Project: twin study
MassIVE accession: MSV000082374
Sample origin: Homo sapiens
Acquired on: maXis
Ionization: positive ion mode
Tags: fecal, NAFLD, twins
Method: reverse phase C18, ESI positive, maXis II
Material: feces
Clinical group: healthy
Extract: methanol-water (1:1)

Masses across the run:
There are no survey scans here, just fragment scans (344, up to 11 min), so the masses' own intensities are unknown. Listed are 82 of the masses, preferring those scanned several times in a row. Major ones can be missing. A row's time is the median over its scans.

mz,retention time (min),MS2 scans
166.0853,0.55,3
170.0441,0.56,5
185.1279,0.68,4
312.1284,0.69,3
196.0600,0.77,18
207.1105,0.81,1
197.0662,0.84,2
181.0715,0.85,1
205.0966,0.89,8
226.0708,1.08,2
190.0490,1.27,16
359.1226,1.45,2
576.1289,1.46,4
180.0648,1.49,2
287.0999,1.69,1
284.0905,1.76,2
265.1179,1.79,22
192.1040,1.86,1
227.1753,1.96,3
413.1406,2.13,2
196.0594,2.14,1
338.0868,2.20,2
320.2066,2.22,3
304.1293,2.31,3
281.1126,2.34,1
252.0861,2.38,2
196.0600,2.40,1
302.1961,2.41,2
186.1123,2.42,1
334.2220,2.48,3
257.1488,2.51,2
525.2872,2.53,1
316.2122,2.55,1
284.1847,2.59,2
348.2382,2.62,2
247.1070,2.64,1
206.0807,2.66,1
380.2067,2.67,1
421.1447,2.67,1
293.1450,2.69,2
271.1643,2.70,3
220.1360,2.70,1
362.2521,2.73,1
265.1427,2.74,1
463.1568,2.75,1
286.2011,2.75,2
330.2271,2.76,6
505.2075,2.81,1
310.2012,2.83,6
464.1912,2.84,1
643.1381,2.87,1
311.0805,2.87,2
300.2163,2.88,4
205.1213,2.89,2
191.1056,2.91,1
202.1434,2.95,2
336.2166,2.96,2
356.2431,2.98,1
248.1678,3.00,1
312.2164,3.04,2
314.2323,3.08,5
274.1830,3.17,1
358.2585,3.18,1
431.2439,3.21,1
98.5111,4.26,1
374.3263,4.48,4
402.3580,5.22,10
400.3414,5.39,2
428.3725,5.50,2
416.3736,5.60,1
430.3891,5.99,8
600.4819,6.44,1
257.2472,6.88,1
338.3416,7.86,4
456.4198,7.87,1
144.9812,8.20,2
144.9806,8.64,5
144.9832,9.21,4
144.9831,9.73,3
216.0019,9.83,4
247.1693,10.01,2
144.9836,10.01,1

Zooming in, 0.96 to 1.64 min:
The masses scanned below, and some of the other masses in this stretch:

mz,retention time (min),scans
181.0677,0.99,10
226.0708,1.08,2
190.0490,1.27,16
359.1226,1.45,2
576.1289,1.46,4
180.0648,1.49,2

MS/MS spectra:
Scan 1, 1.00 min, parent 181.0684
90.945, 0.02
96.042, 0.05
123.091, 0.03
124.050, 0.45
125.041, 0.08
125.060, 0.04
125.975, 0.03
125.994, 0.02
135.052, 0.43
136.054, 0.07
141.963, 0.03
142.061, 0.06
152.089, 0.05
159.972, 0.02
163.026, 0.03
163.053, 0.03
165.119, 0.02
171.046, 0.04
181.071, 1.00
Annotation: Unknown.

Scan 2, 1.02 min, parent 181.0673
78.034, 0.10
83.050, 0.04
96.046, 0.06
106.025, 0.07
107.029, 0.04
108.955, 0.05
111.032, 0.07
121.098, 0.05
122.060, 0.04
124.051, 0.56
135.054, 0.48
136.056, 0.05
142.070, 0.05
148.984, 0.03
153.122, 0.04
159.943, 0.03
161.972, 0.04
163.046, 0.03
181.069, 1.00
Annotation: Unassigned.

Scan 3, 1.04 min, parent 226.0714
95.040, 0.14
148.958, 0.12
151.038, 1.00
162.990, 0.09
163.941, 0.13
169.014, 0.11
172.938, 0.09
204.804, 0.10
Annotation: Best ion formula, uncertain: C10H12NO5+.
Annotated peaks:
- 151.038 C8H7O3+ loss of C2H5NO2

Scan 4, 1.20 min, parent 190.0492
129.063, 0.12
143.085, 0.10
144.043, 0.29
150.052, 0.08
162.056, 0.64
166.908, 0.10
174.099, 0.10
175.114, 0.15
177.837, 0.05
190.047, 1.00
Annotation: Precursor loses CH2O2 to 144.043.

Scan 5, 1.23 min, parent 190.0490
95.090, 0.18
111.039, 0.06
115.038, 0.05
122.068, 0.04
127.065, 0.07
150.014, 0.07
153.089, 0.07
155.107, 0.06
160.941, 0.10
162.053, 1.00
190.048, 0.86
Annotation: Composition C10H8NO3+; not identified further. This scan alone may not settle the call.

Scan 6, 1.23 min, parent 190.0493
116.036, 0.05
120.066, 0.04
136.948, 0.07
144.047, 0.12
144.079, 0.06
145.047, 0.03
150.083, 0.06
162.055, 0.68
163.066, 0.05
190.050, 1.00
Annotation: Ion C10H8NO3+, likely [M+H]+ of C10H7NO3; structure open. This scan alone may not settle the call.
Annotated peaks:
- 190.050 C10H8NO3+ (precursor)
- 162.055 C9H8NO2+ loss of CO
Chance of each structure for C10H7NO3 [M+H]+:
- Kynurenic acid, O=C(O)c1cc(=O)c2ccccc2[nH]1 0.25
- 8-hydroxy-2-quinolinecarboxylic acid, O=C(O)c1ccc2cccc(O)c2n1 0.07
- none of these 0.68

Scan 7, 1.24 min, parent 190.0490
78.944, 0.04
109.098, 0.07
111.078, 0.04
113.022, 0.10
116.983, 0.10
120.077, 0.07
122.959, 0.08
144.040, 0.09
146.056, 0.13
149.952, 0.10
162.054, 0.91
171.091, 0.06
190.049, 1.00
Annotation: Ion C10H8NO3+, likely [M+H]+ of C10H7NO3; structure open. This scan alone may not settle the call.
Annotated peaks:
- 190.049 C10H8NO3+ (precursor)
- 162.054 C9H8NO2+ loss of CO

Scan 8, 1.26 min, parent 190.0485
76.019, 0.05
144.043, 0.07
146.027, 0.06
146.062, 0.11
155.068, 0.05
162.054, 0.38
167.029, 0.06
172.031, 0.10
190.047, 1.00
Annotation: Precursor loses CO to 162.054, CH2O2 to 144.043. Tentative formulas, best first: C10H8NO3+, score 0.80. Top candidate: [M+H]+ of C10H7NO3. Assuming C10H8NO3+: peaks explained: 162.054 C9H8NO2+, 144.043 C9H6NO+.

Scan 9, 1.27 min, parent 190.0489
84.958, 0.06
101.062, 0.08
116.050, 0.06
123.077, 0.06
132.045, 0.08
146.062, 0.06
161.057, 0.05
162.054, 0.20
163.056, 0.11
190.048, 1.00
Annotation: Ion C10H8NO3+, likely [M+H]+ of C10H7NO3; structure open.

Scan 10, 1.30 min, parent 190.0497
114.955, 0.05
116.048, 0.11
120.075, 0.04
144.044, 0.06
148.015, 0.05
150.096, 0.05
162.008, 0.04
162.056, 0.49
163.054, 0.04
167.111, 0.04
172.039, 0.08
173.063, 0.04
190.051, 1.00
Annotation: Composition C10H8NO3+; not identified further. This scan alone may not settle the call.

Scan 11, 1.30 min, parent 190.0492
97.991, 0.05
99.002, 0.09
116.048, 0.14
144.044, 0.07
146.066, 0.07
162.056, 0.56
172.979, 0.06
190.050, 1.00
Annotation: Composition C10H8NO3+; not identified further. This scan alone may not settle the call.

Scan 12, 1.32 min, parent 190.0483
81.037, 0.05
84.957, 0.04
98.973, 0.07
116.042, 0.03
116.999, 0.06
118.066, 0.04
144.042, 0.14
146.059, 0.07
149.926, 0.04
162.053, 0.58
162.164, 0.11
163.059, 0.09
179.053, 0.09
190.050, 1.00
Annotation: Composition C10H8NO3+; not identified further. This scan alone may not settle the call.

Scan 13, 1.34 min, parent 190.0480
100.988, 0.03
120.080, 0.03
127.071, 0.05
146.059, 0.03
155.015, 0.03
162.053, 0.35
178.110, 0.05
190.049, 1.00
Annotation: Precursor loses CO to 162.053.

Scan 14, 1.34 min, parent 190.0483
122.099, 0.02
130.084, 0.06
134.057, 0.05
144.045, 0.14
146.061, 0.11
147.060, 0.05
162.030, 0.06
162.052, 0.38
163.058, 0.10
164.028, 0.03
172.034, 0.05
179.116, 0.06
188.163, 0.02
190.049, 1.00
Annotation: Best ion formula, uncertain: C10H8NO3+. This scan alone may not settle the call.

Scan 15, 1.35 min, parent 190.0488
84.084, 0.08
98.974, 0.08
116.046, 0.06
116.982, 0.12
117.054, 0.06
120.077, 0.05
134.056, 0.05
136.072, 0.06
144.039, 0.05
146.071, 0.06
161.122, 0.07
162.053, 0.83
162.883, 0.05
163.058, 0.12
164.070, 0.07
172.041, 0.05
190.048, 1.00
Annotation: Best ion formula, uncertain: C10H8NO3+. This scan alone may not settle the call.

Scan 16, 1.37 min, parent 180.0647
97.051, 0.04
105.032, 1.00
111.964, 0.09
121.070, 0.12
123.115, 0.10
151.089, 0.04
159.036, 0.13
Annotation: Composition C9H10NO3+; not identified further. This scan alone may not settle the call.

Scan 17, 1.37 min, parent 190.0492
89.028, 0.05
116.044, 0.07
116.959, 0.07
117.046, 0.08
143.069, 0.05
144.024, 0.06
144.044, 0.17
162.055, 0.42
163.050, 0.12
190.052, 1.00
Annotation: Precursor loses CO to 162.055, CH2O2 to 144.044. Tentative formulas, best first: C10H8NO3+, score 0.91. Top candidate: [M+H]+ of C10H7NO3. Assuming C10H8NO3+: fragments: 162.055 C9H8NO2+, 144.044 C9H6NO+.

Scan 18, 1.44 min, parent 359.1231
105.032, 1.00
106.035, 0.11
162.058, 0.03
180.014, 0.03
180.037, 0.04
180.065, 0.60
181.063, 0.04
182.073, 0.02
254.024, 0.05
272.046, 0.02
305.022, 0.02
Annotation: Composition C18H19N2O6+; not identified further. Another ion of the same compound would help confirm this.

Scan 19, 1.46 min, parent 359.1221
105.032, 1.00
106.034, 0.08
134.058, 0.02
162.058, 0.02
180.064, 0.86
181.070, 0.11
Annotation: Composition C18H19N2O6+; not identified further.
Annotated peaks:
- 180.064 C9H10NO3+
- 105.032 C7H5O+

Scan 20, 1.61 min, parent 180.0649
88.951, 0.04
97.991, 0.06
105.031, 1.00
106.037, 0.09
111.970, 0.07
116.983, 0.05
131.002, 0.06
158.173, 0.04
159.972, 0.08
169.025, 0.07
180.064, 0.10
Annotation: Best ion formula, uncertain: C9H10NO3+. This scan alone may not settle the call. Some main peaks are unassigned, so the spectrum may be mixed.

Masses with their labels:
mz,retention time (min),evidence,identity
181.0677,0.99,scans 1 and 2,no label
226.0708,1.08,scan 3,tentatively C10H12NO5+
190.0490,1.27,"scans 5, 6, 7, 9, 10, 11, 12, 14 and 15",probably C10H7NO3 [M+H]+
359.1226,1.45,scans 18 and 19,probably C18H19N2O6+
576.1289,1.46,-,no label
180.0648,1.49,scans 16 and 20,probably C9H10NO3+